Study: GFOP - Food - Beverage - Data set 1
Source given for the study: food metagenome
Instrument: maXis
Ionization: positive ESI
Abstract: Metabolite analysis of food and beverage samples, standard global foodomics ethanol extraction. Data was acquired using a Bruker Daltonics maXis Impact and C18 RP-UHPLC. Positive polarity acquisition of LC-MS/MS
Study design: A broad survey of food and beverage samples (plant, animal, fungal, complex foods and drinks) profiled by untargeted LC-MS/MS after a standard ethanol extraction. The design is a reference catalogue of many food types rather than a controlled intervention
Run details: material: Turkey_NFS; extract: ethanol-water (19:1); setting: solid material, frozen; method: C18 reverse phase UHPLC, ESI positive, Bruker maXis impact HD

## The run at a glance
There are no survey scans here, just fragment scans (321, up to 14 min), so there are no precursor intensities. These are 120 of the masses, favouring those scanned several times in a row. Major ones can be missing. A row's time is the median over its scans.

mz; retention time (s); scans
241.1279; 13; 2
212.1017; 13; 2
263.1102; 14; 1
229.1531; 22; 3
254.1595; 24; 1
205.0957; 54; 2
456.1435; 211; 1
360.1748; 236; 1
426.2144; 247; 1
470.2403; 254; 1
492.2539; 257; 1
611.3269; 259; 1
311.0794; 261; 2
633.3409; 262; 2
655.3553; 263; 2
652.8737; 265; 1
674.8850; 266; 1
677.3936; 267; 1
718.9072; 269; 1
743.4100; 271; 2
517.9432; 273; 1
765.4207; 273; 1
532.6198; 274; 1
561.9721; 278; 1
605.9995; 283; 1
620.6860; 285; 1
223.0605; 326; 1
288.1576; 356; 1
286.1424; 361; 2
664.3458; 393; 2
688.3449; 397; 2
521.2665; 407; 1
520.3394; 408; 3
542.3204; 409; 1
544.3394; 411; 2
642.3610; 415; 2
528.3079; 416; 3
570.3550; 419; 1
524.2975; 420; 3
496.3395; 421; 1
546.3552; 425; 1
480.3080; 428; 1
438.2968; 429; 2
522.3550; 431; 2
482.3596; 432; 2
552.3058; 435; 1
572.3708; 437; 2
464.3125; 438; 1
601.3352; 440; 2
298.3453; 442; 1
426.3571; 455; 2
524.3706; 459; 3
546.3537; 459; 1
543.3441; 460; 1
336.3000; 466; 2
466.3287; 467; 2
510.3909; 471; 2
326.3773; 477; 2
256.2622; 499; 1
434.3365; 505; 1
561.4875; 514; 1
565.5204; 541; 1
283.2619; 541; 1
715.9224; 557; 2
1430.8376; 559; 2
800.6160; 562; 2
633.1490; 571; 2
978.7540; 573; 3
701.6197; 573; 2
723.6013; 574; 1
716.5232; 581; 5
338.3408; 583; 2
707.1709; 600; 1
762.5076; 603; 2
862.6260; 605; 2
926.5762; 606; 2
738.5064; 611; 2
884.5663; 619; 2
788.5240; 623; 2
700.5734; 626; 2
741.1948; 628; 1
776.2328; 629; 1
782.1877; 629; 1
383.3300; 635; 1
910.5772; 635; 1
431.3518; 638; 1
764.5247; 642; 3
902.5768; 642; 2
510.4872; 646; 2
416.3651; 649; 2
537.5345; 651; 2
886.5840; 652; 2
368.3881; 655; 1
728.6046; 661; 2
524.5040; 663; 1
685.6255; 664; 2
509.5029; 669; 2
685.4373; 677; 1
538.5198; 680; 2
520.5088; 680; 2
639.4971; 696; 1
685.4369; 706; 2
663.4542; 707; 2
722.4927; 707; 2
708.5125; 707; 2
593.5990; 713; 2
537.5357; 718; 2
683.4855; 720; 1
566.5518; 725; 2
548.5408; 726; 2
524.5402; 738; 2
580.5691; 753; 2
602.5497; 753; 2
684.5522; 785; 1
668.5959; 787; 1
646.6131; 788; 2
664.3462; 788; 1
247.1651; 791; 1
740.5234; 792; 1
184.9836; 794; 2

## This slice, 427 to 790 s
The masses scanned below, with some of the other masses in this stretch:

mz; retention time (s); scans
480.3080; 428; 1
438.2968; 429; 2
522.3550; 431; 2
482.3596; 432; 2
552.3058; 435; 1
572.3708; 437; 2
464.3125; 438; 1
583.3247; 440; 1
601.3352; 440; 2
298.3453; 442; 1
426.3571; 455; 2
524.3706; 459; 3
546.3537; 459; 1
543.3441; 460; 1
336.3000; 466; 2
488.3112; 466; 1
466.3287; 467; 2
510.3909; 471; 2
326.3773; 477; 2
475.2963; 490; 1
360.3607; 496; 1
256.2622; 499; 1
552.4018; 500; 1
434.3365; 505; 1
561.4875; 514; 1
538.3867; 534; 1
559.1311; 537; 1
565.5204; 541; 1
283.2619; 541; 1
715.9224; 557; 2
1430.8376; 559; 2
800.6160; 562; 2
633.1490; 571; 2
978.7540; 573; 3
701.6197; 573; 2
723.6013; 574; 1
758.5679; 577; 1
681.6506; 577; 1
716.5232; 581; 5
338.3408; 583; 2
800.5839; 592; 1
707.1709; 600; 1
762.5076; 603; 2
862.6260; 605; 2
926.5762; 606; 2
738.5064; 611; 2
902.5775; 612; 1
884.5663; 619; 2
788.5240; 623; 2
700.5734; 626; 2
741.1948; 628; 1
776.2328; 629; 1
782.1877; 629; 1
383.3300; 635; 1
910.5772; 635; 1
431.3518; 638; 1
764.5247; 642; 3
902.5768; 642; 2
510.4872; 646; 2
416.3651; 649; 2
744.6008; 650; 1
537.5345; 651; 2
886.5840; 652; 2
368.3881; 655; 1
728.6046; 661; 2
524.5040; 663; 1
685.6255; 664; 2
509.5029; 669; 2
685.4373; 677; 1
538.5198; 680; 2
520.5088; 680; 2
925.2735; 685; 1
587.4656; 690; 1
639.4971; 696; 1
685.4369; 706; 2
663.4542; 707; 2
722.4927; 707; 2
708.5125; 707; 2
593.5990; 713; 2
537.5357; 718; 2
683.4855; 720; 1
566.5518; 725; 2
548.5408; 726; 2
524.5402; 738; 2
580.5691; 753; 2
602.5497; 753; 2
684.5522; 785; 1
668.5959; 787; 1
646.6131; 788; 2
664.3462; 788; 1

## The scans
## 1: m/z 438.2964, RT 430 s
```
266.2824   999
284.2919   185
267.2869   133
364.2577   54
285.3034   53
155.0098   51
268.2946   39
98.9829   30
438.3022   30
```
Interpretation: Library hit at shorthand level: LPE O-16:1 | C21H44NO6P | [M+H]+.
Fragment ions:
  m/z 98.9829 H4O4P+
  m/z 155.0098 C3H8O5P+
  m/z 266.2824 C18H36N+
  m/z 284.2919 C18H38NO+

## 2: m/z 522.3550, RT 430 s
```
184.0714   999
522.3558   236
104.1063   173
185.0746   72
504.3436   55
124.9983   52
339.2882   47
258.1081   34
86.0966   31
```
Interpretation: [M+H]+ of LPC 18:1, C26H52NO7P (rule-based lipid annotation).
Fragment ions:
  m/z 104.1063 C5H14NO+
  m/z 124.9983 C2H6O4P+
  m/z 184.0714 C5H15NO4P+
  m/z 339.2882 C21H39O3+
  m/z 504.3436 C26H51NO6P+
  m/z 522.3558 precursor

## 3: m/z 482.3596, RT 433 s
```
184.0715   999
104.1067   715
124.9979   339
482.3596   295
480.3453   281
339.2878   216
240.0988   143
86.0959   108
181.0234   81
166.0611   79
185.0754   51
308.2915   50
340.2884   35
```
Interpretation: Likely the lipid LPC O-16:0 (C24H52NO6P, [M+H]+). (p = 0.75).
Fragment ions:
  m/z 86.0959 C5H12N+
  m/z 104.1067 C5H14NO+
  m/z 124.9979 C2H6O4P+
  m/z 166.0611 C5H13NO3P+
  m/z 184.0715 C5H15NO4P+
  m/z 339.2878 C21H39O3+
  m/z 482.3596 precursor

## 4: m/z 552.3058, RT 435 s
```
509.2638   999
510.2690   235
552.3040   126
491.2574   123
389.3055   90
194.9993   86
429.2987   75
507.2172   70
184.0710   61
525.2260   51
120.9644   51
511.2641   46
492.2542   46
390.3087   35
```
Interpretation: Ion formula C27H48NNaO7P+; adduct and structure open. This ion alone may not settle the call.

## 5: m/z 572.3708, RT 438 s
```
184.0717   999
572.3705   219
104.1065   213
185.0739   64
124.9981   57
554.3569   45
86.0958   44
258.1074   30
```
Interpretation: Fragments are those of a lysophosphatidylcholine. Mass fits LPC 22:4, C30H54NO7P, as [M+H]+.
Fragment ions:
  m/z 86.0958 C5H12N+
  m/z 104.1065 C5H14NO+
  m/z 124.9981 C2H6O4P+
  m/z 184.0717 C5H15NO4P+
  m/z 554.3569 C30H53NO6P+
  m/z 572.3705 precursor

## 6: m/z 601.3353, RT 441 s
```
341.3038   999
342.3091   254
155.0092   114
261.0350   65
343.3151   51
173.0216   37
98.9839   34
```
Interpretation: Likely the lipid LPI 18:0 (C27H53O12P, [M+H]+). (p = 0.78).
Fragment ions:
  m/z 155.0092 C3H8O5P+
  m/z 261.0350 C6H14O9P+
  m/z 341.3038 C21H41O3+

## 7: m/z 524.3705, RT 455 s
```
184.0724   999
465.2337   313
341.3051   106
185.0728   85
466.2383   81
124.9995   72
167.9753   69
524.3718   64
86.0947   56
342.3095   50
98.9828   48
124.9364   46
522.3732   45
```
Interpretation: Ion formula C26H55NO7P+; adduct and structure open. (p = 1.00).
Fragment ions:
  m/z 98.9828 H4O4P+
  m/z 124.9995 C2H6O4P+
  m/z 184.0724 C5H15NO4P+
  m/z 341.3051 C24H39N+•
  m/z 524.3718 precursor

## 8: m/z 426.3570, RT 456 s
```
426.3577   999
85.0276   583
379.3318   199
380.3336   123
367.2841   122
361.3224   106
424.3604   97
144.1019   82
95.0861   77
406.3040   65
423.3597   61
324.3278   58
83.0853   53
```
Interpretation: Lipid: CAR 18:1 (C25H47NO4, [M+H]+).
Fragment ions:
  m/z 83.0853 C6H11+
  m/z 85.0276 C4H5O2+
  m/z 426.3577 precursor

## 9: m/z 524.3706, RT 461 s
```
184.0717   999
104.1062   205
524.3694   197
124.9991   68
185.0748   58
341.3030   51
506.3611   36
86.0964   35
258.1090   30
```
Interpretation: [M+H]+ of LPC 18:0, C26H54NO7P (rule-based lipid annotation).
Fragment ions:
  m/z 104.1062 C5H14NO+
  m/z 124.9991 C2H6O4P+
  m/z 184.0717 C5H15NO4P+
  m/z 341.3030 C21H41O3+
  m/z 524.3694 precursor

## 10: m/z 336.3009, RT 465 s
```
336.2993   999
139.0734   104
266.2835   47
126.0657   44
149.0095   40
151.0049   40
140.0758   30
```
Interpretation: Ion formula probably C20H38N3O+. A better scan would help confirm this. (p = 0.72).
Fragment ions:
  m/z 126.0657 C5H8N3O+
  m/z 139.0734 C6H9N3O+•
  m/z 266.2835 C18H36N+
  m/z 336.2993 precursor

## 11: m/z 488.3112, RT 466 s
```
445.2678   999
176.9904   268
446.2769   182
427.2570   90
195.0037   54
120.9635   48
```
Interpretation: Likely the lipid LPE O-18:1 (C23H48NO6P, [M+Na]+). (p = 0.72).
Fragment ions:
  m/z 176.9904 C3H7NaO5P+
  m/z 427.2570 C21H41NaO5P+
  m/z 445.2678 C21H43NaO6P+

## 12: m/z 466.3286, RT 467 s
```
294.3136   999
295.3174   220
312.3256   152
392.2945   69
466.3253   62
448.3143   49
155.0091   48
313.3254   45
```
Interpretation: Appears at about the same time as scan 11, and the two masses fit one molecule, C23H48NO6P, as [M+Na]+ there and [M+H]+ here. So this ion is probably C23H49NO6P+.
Fragment ions:
  m/z 155.0091 C3H8O5P+
  m/z 294.3136 C20H40N+
  m/z 448.3143 C23H47NO5P+
  m/z 466.3253 precursor
Chance of each structure for C23H48NO6P [M+H]+:
  CCCCCCCCC=CCCCCCCCCNCCOP(=O)(O)OCC(O)CO (in silico) 0.09
  none of these 0.91

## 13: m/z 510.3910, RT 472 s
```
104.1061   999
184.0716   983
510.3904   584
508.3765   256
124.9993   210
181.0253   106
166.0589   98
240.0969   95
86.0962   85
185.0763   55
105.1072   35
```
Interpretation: [M+H]+ of LPC O-18:0, C26H56NO6P; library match, given at the level the spectrum supports.
Fragment ions:
  m/z 104.1061 C5H14NO+
  m/z 124.9993 C2H6O4P+
  m/z 181.0253 C5H10O5P+
  m/z 184.0716 C5H15NO4P+
  m/z 240.0969 C8H19NO5P+
  m/z 510.3904 precursor

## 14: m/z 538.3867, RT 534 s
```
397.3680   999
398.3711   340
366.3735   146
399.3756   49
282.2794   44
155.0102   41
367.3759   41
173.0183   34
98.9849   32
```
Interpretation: Ion formula probably C27H57NO7P+. This ion alone may not settle the call.

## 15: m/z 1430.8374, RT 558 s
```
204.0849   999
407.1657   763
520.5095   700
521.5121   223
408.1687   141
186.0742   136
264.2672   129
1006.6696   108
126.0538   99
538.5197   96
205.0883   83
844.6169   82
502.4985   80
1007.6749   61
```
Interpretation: Likely formula C68H123N3O28 ([M+H]+, ion C68H124N3O28+). (p = 0.98).
Fragment ions:
  m/z 126.0538 C6H8NO2+
  m/z 186.0742 C8H12NO4+
  m/z 204.0849 C8H14NO5+
  m/z 264.2672 C18H34N+
  m/z 407.1657 C21H27O8+
Chance of each structure for C68H123N3O28 [M+H]+:
  Forssman d18:1/16:0, CCCCCCCCCCCCCC=CC(O)C(COC1OC(CO)C(OC2OC(CO)C(OC3OC(CO)C(O)C(OC4OC(CO)C(O)C(OC5OC(CO)C(O)C(O)C5NC(C)=O)C4NC(C)=O)C3O)C(O)C2O)C(O)C1O)NC(=O)CCCCCCCCCCCCCCC 0.19
  i-Forssman d18:1/16:0, CCCCCCCCCCCCCC=CC(O)C(COC1OC(CO)C(OC2OC(CO)C(O)C(OC3OC(CO)C(O)C(OC4OC(CO)C(O)C(OC5OC(CO)C(O)C(O)C5NC(C)=O)C4NC(C)=O)C3O)C2O)C(O)C1O)NC(=O)CCCCCCCCCCCCCCC 0.17
  CCCCCCCCCCCCCC=CC(O)C(COC1OC(CO)C(OC2OC(CO)C(OC3OC(CO)C(O)C(OC4OC(COC5OC(CO)C(O)C(O)C5NC(C)=O)C(O)C(O)C4NC(C)=O)C3O)C(O)C2O)C(O)C1O)NC(=O)CCCCCCCCCCCCCCC 0.04
  none of these 0.60

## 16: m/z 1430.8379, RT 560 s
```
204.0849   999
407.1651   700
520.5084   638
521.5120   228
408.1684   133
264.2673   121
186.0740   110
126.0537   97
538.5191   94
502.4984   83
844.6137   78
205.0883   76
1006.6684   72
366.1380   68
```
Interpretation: Likely formula C68H123N3O28 ([M+H]+, ion C68H124N3O28+). (p = 0.98).
Fragment ions:
  m/z 126.0537 C6H8NO2+
  m/z 186.0740 C8H12NO4+
  m/z 204.0849 C8H14NO5+
  m/z 264.2673 C18H34N+
  m/z 366.1380 C14H24NO10+
  m/z 1006.6684 C51H96N3O16+
Chance of each structure for C68H123N3O28 [M+H]+:
  Forssman d18:1/16:0, CCCCCCCCCCCCCC=CC(O)C(COC1OC(CO)C(OC2OC(CO)C(OC3OC(CO)C(O)C(OC4OC(CO)C(O)C(OC5OC(CO)C(O)C(O)C5NC(C)=O)C4NC(C)=O)C3O)C(O)C2O)C(O)C1O)NC(=O)CCCCCCCCCCCCCCC 0.19
  i-Forssman d18:1/16:0, CCCCCCCCCCCCCC=CC(O)C(COC1OC(CO)C(OC2OC(CO)C(O)C(OC3OC(CO)C(O)C(OC4OC(CO)C(O)C(OC5OC(CO)C(O)C(O)C5NC(C)=O)C4NC(C)=O)C3O)C2O)C(O)C1O)NC(=O)CCCCCCCCCCCCCCC 0.17
  CCCCCCCCCCCCCC=CC(O)C(COC1OC(CO)C(OC2OC(CO)C(OC3OC(CO)C(O)C(OC4OC(COC5OC(CO)C(O)C(O)C5NC(C)=O)C(O)C(O)C4NC(C)=O)C3O)C(O)C2O)C(O)C1O)NC(=O)CCCCCCCCCCCCCCC 0.04
  none of these 0.60

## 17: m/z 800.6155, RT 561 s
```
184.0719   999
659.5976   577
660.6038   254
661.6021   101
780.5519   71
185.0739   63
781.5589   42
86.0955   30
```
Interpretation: Ion formula C45H87NO8P+; adduct and structure open. (p = 1.00).
Fragment ions:
  m/z 184.0719 C5H15NO4P+

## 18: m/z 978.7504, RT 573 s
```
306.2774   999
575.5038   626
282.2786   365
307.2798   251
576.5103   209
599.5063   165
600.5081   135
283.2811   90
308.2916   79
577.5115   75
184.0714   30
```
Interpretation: Likely formula C57H104NO9P ([M+H]+, ion C57H105NO9P+). (p = 0.98).
Fragment ions:
  m/z 282.2786 C18H36NO+
  m/z 306.2774 C20H36NO+
  m/z 308.2916 C20H38NO+
  m/z 575.5038 C40H65NO+•
  m/z 600.5081 C35H71NO4P+
Chance of each structure for C57H104NO9P [M+H]+:
  CCCCCC=CCC=CCCCCCCCC(=O)NCCOP(=O)(O)OCC(COC(=O)CCCCCCCCCCCCCCC)OC(=O)CCCCCCCC=CCC=CCCCCC 0.45
  CCCCCC=CCC=CCCCCCCCC(=O)NCCOP(=O)(O)OCC(COC(=O)CCCCCCCC=CCC=CCCCCC)OC(=O)CCCCCCCCCCCCCCC 0.25
  none of these 0.30

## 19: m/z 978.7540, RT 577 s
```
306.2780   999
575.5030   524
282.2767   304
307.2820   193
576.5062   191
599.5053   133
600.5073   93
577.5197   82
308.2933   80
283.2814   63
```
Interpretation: Likely formula C57H104NO9P ([M+H]+, ion C57H105NO9P+). (p = 0.97).
Fragment ions:
  m/z 282.2767 C18H36NO+
  m/z 306.2780 C20H36NO+
  m/z 308.2933 C20H38NO+
  m/z 575.5030 C40H65NO+•
  m/z 600.5073 C35H71NO4P+
Chance of each structure for C57H104NO9P [M+H]+:
  CCCCCC=CCC=CCCCCCCCC(=O)NCCOP(=O)(O)OCC(COC(=O)CCCCCCCCCCCCCCC)OC(=O)CCCCCCCC=CCC=CCCCCC 0.45
  CCCCCC=CCC=CCCCCCCCC(=O)NCCOP(=O)(O)OCC(COC(=O)CCCCCCCC=CCC=CCCCCC)OC(=O)CCCCCCCCCCCCCCC 0.25
  none of these 0.30

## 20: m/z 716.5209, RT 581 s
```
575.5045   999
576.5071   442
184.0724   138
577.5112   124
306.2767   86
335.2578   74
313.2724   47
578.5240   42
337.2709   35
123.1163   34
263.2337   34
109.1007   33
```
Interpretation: Ion formula C39H75NO8P+; adduct and structure open.

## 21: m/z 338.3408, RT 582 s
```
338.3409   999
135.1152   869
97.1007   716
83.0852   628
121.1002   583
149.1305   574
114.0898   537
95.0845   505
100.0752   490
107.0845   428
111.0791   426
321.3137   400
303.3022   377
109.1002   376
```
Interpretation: Likely formula C22H43NO ([M+H]+, ion C22H44NO+). (p = 0.97).
Fragment ions:
  m/z 83.0852 C6H11+
  m/z 95.0845 C7H11+
  m/z 97.1007 C7H13+
  m/z 100.0752 C5H10NO+
  m/z 107.0845 C8H11+
  m/z 109.1002 C8H13+
  m/z 111.0791 C7H11O+
  m/z 114.0898 C6H12NO+
  m/z 121.1002 C9H13+
  m/z 135.1152 C10H15+
  m/z 149.1305 C11H17+
  m/z 303.3022 C22H39+
  m/z 321.3137 C22H41O+
  m/z 338.3409 precursor

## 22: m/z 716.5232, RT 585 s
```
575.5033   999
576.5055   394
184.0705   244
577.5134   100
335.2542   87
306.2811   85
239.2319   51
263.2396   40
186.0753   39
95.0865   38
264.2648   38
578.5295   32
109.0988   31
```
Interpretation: Ion formula C39H75NO8P+; adduct and structure open. A better scan would help confirm this.

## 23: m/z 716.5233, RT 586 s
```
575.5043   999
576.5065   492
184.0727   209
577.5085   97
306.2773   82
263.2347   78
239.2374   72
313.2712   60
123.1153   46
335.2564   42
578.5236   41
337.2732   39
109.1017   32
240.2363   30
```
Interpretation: Ion formula C39H75NO8P+; adduct and structure open.

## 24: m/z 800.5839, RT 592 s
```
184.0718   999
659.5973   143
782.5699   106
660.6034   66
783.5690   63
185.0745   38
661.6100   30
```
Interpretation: Likely the lipid PC 36:3;O (C44H82NO9P, [M+H]+). (p = 0.84).
Fragment ions:
  m/z 184.0718 C5H15NO4P+

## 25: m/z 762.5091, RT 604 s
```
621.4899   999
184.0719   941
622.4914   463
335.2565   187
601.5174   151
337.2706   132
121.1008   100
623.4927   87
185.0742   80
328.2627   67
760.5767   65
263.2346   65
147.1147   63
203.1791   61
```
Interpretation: Ion formula C43H73NO8P+; adduct and structure open. (p = 0.98). Likely class: Glycerophospholipids.
Fragment ions:
  m/z 121.1008 C9H13+
  m/z 147.1147 C11H15+
  m/z 184.0719 C5H15NO4P+
  m/z 263.2346 C18H31O+
  m/z 328.2627 C22H34NO+
  m/z 335.2565 C21H35O3+
  m/z 337.2706 C21H37O3+

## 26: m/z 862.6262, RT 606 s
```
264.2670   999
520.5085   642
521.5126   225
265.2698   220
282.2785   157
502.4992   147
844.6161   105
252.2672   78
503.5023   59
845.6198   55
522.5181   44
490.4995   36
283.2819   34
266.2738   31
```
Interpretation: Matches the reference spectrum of Hex2Cer 18:1;O2/16:0: C46H87NO13, ion [M+H]+. Double-bond positions are not determined.
Fragment ions:
  m/z 252.2672 C17H34N+
  m/z 264.2670 C18H34N+
  m/z 282.2785 C18H36NO+

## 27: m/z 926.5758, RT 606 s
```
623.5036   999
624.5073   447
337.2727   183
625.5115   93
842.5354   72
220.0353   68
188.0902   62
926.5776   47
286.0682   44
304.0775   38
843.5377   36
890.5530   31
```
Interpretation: Tentatively CCC=CCC=CCC=CCC=CCC=CCC=CCCC(=O)OC(COC(=O)CCCCCCCCCCCCCCC)COP(=O)(O)OCCNCC1(O)OCC(O)C(O)C1O or a related isomer (C49H84NO13P, [M+H]+). (p = 0.56).
Fragment ions:
  m/z 188.0902 C8H14NO4+
  m/z 220.0353 C7H11NO5P+
  m/z 286.0682 C15H12NO5+
  m/z 337.2727 C21H37O3+
  m/z 623.5036 C34H71O9+
  m/z 926.5776 precursor

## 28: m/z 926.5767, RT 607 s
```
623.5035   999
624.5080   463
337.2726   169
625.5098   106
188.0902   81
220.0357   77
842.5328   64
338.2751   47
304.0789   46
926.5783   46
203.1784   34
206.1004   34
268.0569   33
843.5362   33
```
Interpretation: Tentatively CCC=CCC=CCC=CCC=CCC=CCC=CCCC(=O)OC(COC(=O)CCCCCCCCCCCCCCC)COP(=O)(O)OCCNCC1(O)OCC(O)C(O)C1O or a related isomer (C49H84NO13P, [M+H]+). (p = 0.56). Likely class: Glycerophospholipids.
Fragment ions:
  m/z 188.0902 C8H14NO4+
  m/z 220.0357 C7H11NO5P+
  m/z 304.0789 C15H14NO6+
  m/z 337.2726 C21H37O3+
  m/z 623.5035 C34H71O9+
  m/z 926.5783 precursor

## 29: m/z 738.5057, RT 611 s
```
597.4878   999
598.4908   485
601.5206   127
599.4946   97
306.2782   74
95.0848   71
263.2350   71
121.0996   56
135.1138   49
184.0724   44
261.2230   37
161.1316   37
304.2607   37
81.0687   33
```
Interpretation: phosphatidylethanolamine; PE 36:5; C41H72NO8P; [M+H]+.
Fragment ions:
  m/z 95.0848 C7H11+
  m/z 121.0996 C9H13+
  m/z 263.2350 C18H31O+
  m/z 306.2782 C20H36NO+

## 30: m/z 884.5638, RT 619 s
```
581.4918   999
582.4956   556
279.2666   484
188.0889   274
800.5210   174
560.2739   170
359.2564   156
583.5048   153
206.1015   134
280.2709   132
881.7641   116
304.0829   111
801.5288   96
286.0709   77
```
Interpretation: Likely formula C47H82NO12P ([M+H]+, ion C47H83NO12P+). (p = 0.77).
Fragment ions:
  m/z 206.1015 C8H16NO5+
  m/z 279.2666 C19H35O+
  m/z 304.0829 C16H17O4P+•
  m/z 359.2564 C23H35O3+
  m/z 582.4956 C35H69NO3P+
  m/z 583.5048 C39H67O3+
Chance of each structure for C47H82NO12P [M+H]+:
  CCC=CCC=CCC=CCC=CCC=CCCCC(=O)OC(COC=CCCCCCCCCCCCCCC)COP(=O)(O)OCCNCC1(O)OCC(O)C(O)C1O (in silico) 0.17
  none of these 0.83

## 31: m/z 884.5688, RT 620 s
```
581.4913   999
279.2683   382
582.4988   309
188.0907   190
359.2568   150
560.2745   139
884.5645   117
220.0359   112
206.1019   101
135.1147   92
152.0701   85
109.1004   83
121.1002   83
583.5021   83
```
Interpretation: Likely formula C47H82NO12P ([M+H]+, ion C47H83NO12P+). (p = 0.78).
Fragment ions:
  m/z 109.1004 C8H13+
  m/z 121.1002 C9H13+
  m/z 152.0701 C8H10NO2+
  m/z 188.0907 C8H14NO4+
  m/z 220.0359 C7H11NO5P+
  m/z 359.2568 C23H35O3+
  m/z 581.4913 C39H65O3+
  m/z 582.4988 C35H69NO3P+
  m/z 884.5645 precursor
Chance of each structure for C47H82NO12P [M+H]+:
  CCC=CCC=CCC=CCC=CCC=CCCCC(=O)OC(COC=CCCCCCCCCCCCCCC)COP(=O)(O)OCCNCC1(O)OCC(O)C(O)C1O (in silico) 0.17
  none of these 0.83

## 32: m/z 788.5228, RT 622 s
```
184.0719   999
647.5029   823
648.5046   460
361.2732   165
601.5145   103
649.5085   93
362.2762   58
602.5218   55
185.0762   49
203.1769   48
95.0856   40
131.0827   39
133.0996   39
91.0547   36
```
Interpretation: Ion formula C45H75NO8P+; adduct and structure open. (p = 0.92). Likely class: Glycerophospholipids.
Fragment ions:
  m/z 95.0856 C7H11+
  m/z 184.0719 C5H15NO4P+
  m/z 203.1769 C15H23+
  m/z 601.5145 C39H69O4+
  m/z 648.5046 C39H71NO4P+

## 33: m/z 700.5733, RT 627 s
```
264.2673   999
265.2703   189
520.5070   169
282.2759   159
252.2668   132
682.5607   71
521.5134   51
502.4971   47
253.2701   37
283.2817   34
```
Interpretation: Level 3: HexCer 18:1;O2/16:0 | C40H77NO8 | [M+H]+. Double-bond positions are not determined.
Fragment ions:
  m/z 252.2668 C17H34N+
  m/z 264.2673 C18H34N+
  m/z 282.2759 C18H36NO+
  m/z 502.4971 C34H64NO+
  m/z 520.5070 C34H66NO2+

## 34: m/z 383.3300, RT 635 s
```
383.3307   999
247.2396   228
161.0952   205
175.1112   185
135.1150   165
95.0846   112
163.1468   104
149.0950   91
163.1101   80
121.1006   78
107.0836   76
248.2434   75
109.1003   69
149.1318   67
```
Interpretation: Candidate ion formulas, none certain: C27H43O+ 0.92. Under C27H43O+: fragment formulas: 247.2396 C18H31+, 175.1112 C12H15O+, 163.1468 C12H19+, 163.1101 C11H15O+, 161.0952 C11H13O+, 149.1318 C11H17+, 149.0950 C10H13O+, 135.1150 C10H15+, 121.1006 C9H13+, 109.1003 C8H13+, 95.0846 C7H11+.

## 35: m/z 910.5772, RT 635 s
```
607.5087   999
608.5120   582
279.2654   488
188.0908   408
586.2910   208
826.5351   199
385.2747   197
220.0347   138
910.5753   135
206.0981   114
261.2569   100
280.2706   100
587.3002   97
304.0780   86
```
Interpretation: Tentatively CCC=CCC=CCC=CCC=CCC=CCC=CCCC(=O)OC(COC=CCCCCCCCCCCCCCC)COP(=O)(O)OCCNCC1(O)OCC(O)C(O)C1O or a related isomer (C49H84NO12P, [M+H]+). (p = 0.58).
Fragment ions:
  m/z 188.0908 C8H14NO4+
  m/z 220.0347 C7H11NO5P+
  m/z 261.2569 C19H33+
  m/z 279.2654 C19H35O+
  m/z 385.2747 C28H35N+•
  m/z 586.2910 C25H49NO12P+
  m/z 607.5087 C34H71O8+
  m/z 608.5120 C37H71NO3P+
  m/z 910.5753 precursor

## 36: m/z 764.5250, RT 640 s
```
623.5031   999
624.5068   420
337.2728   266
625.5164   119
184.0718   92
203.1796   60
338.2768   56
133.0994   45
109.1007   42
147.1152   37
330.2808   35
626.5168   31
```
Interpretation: Ion formula C43H75NO8P+; adduct and structure open.

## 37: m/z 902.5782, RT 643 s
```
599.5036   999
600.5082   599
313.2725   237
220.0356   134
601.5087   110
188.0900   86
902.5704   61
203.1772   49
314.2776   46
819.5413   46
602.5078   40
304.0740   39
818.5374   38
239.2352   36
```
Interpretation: Likely formula C47H84NO13P ([M+H]+, ion C47H85NO13P+).

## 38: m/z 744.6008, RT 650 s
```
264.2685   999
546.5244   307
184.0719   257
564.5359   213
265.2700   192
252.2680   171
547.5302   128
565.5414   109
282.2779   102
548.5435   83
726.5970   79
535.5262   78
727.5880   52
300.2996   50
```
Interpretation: Ion formula C42H82NO9+; adduct and structure open.

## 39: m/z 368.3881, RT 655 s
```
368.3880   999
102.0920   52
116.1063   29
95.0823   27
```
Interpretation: Ion formula probably C24H50NO+.

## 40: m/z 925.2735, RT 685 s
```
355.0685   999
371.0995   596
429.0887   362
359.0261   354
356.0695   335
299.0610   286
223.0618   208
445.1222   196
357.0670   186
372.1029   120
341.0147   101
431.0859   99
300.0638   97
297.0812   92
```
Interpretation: Likely siloxane background ion. (p = 0.95)

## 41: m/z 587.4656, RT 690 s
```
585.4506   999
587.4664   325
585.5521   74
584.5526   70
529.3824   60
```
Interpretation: Ion formula probably C37H63O5+.

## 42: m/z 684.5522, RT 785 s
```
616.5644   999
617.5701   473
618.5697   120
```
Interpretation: Likely inorganic or metal-containing ion. (p = 0.80)

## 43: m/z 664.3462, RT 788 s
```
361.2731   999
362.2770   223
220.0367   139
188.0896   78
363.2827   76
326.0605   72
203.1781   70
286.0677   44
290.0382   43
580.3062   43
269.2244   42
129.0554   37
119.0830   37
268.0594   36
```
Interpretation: Likely formula C31H54NO12P ([M+H]+, ion C31H55NO12P+). (p = 0.86).
Fragment ions:
  m/z 188.0896 C8H14NO4+
  m/z 203.1781 C15H23+
  m/z 269.2244 C20H29+
  m/z 326.0605 C10H17NO9P+
Chance of each structure for C31H54NO12P [M+H]+:
  CCCCCC=CCC=CCC=CCC=CCCCC(=O)OC(CO)COP(=O)(O)OCCNCC1(O)OCC(O)C(O)C1O (in silico) 0.15
  CCCCCC=CCC=CCC=CCC=CCCCC(=O)OCC(O)COP(=O)(O)OCCNCC1(O)OCC(O)C(O)C1O (in silico) 0.06
  none of these 0.79

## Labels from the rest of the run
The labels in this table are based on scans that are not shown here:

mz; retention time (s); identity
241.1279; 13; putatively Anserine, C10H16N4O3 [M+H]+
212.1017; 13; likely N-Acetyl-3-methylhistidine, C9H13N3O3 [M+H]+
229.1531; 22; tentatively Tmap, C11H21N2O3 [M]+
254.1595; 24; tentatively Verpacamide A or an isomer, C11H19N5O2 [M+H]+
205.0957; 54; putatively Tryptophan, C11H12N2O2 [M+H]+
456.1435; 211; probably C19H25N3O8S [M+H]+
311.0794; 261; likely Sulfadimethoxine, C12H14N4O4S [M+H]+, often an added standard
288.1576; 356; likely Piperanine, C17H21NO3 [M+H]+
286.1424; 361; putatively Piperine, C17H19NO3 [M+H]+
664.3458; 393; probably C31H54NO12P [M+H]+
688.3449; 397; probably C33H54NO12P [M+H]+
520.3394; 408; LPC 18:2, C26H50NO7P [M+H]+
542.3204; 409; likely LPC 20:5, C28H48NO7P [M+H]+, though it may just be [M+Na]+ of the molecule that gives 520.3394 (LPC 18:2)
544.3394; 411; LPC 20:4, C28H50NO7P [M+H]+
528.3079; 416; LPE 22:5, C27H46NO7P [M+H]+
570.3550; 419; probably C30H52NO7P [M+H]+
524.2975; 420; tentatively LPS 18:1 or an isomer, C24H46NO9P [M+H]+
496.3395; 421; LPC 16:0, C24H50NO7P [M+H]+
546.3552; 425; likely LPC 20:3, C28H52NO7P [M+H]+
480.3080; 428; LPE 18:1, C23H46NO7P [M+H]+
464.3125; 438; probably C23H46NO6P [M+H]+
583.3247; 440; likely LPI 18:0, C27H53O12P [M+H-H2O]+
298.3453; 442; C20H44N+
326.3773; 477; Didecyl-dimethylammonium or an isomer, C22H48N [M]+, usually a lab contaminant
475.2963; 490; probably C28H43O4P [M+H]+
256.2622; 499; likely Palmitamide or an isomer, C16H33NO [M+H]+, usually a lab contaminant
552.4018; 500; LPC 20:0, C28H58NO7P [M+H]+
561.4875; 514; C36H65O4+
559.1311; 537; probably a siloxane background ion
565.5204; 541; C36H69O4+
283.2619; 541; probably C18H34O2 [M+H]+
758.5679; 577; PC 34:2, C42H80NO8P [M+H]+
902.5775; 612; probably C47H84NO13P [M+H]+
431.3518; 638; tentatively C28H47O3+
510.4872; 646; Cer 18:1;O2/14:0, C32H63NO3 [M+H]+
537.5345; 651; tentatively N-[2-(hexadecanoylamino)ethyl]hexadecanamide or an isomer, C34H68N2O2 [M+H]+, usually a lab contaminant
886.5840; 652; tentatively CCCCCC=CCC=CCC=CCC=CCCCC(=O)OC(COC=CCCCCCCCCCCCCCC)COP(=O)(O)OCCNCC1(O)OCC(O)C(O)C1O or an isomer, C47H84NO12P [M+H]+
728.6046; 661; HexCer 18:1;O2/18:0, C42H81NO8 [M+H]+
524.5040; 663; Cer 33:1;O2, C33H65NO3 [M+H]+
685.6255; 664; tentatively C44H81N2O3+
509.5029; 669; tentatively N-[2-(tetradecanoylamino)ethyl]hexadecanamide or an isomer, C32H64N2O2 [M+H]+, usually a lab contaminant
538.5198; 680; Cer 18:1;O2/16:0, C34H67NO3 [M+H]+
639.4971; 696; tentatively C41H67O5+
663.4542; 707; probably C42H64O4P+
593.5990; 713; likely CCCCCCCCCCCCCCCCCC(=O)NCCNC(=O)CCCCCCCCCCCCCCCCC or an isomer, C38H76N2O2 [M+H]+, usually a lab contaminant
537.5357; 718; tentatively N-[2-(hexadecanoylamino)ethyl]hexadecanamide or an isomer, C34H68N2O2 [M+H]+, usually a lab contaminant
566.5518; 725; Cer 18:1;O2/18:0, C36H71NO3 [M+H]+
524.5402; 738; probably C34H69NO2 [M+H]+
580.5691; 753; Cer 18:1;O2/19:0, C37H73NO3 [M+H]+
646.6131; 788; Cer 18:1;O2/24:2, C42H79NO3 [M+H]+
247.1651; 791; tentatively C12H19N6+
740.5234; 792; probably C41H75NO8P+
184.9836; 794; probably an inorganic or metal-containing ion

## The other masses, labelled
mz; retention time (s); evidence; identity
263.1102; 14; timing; probably [M+Na]+ of the molecule that gives 241.1279 (putatively Anserine)
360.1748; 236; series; probably an ethoxylated polymer, in a series with steps of C2H4O
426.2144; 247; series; probably an ethoxylated polymer, in a series with steps of C2H4O
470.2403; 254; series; probably an ethoxylated polymer, in a series with steps of C2H4O
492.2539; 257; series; probably an ethoxylated polymer, in a series with steps of C2H4O
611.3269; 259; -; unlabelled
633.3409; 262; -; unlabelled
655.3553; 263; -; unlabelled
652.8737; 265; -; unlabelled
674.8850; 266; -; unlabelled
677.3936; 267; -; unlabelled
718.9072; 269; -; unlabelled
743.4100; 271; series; probably an ethoxylated polymer, in a series with steps of C2H4O
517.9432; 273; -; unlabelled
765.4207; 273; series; probably an ethoxylated polymer, in a series with steps of C2H4O
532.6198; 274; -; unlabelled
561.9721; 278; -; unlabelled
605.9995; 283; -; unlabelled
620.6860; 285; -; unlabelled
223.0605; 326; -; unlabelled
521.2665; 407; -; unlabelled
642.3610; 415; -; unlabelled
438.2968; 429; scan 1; putatively LPE O-16:1, C21H44NO6P [M+H]+
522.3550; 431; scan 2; LPC 18:1, C26H52NO7P [M+H]+
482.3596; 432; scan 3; likely LPC O-16:0, C24H52NO6P [M+H]+
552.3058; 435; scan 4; probably C27H48NNaO7P+
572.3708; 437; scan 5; LPC 22:4, C30H54NO7P [M+H]+
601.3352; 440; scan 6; likely LPI 18:0, C27H53O12P [M+H]+
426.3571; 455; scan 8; CAR 18:1, C25H47NO4 [M+H]+
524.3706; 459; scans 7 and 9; LPC 18:0, C26H54NO7P [M+H]+
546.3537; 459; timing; probably [M+Na]+ of the molecule that gives 524.3706 (LPC 18:0)
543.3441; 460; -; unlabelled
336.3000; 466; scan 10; tentatively C20H38N3O+
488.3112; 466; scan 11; likely LPE O-18:1, C23H48NO6P [M+Na]+
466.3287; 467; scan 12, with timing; probably [M+H]+ of the molecule that gives 488.3112 (likely LPE O-18:1)
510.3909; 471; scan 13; putatively LPC O-18:0, C26H56NO6P [M+H]+
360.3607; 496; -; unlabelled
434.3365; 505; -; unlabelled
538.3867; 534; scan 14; tentatively C27H57NO7P+
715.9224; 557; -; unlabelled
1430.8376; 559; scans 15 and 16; probably C68H123N3O28 [M+H]+
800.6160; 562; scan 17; C45H87NO8P+
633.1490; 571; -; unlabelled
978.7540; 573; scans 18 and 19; probably C57H104NO9P [M+H]+
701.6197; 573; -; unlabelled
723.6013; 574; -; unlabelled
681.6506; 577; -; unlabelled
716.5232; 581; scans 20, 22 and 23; probably C39H75NO8P+
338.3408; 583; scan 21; probably C22H43NO [M+H]+
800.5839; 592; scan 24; likely PC 36:3;O, C44H82NO9P [M+H]+
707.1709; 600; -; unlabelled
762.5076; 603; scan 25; C43H73NO8P+
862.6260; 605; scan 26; putatively Hex2Cer 18:1;O2/16:0, C46H87NO13 [M+H]+
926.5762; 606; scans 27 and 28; tentatively CCC=CCC=CCC=CCC=CCC=CCC=CCCC(=O)OC(COC(=O)CCCCCCCCCCCCCCC)COP(=O)(O)OCCNCC1(O)OCC(O)C(O)C1O or an isomer, C49H84NO13P [M+H]+
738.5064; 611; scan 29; PE 36:5, C41H72NO8P [M+H]+
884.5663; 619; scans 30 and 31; probably C47H82NO12P [M+H]+
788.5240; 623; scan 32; C45H75NO8P+
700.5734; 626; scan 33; HexCer 18:1;O2/16:0, C40H77NO8 [M+H]+
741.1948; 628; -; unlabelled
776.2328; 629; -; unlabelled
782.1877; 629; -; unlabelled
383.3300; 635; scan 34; unlabelled
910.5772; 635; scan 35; tentatively CCC=CCC=CCC=CCC=CCC=CCC=CCCC(=O)OC(COC=CCCCCCCCCCCCCCC)COP(=O)(O)OCCNCC1(O)OCC(O)C(O)C1O or an isomer, C49H84NO12P [M+H]+
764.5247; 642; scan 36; probably C43H75NO8P+
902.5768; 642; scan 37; probably C47H84NO13P [M+H]+
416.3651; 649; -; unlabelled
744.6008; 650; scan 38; probably C42H82NO9+
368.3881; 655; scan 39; tentatively C24H50NO+
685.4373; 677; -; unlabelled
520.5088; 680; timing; probably [M+H-H2O]+ of the molecule that gives 538.5198 (Cer 18:1;O2/16:0)
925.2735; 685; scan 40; probably a siloxane background ion
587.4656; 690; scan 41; tentatively C37H63O5+
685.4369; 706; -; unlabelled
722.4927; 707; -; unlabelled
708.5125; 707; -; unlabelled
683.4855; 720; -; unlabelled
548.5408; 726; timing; probably [M+H-H2O]+ of the molecule that gives 566.5518 (Cer 18:1;O2/18:0)
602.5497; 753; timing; probably [M+Na]+ of the molecule that gives 580.5691 (Cer 18:1;O2/19:0)
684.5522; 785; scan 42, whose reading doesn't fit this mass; unlabelled
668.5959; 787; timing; probably [M+Na]+ of the molecule that gives 646.6131 (Cer 18:1;O2/24:2)
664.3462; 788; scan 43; probably C31H54NO12P [M+H]+

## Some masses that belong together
- At 13 s, 2 masses probably come from one molecule, putatively Anserine (C10H16N4O3): 241.1279 [M+H]+ and 263.1102 [M+Na]+.
- At 459 s, 2 masses probably come from one molecule, LPC 18:0 (C26H54NO7P): 524.3706 [M+H]+ and 546.3537 [M+Na]+.
- At 466 s, 2 masses probably come from one molecule, likely LPE O-18:1 (C23H48NO6P): 488.3112 [M+Na]+ and 466.3287 [M+H]+.
- At 680 s, 2 masses probably come from one molecule, Cer 18:1;O2/16:0 (C34H67NO3): 538.5198 [M+H]+ and 520.5088 [M+H-H2O]+.
- At 725 s, 2 masses probably come from one molecule, Cer 18:1;O2/18:0 (C36H71NO3): 566.5518 [M+H]+ and 548.5408 [M+H-H2O]+.
- At 753 s, 2 masses probably come from one molecule, Cer 18:1;O2/19:0 (C37H73NO3): 580.5691 [M+H]+ and 602.5497 [M+Na]+.
- At 788 s, 2 masses probably come from one molecule, Cer 18:1;O2/24:2 (C42H79NO3): 646.6131 [M+H]+ and 668.5959 [M+Na]+.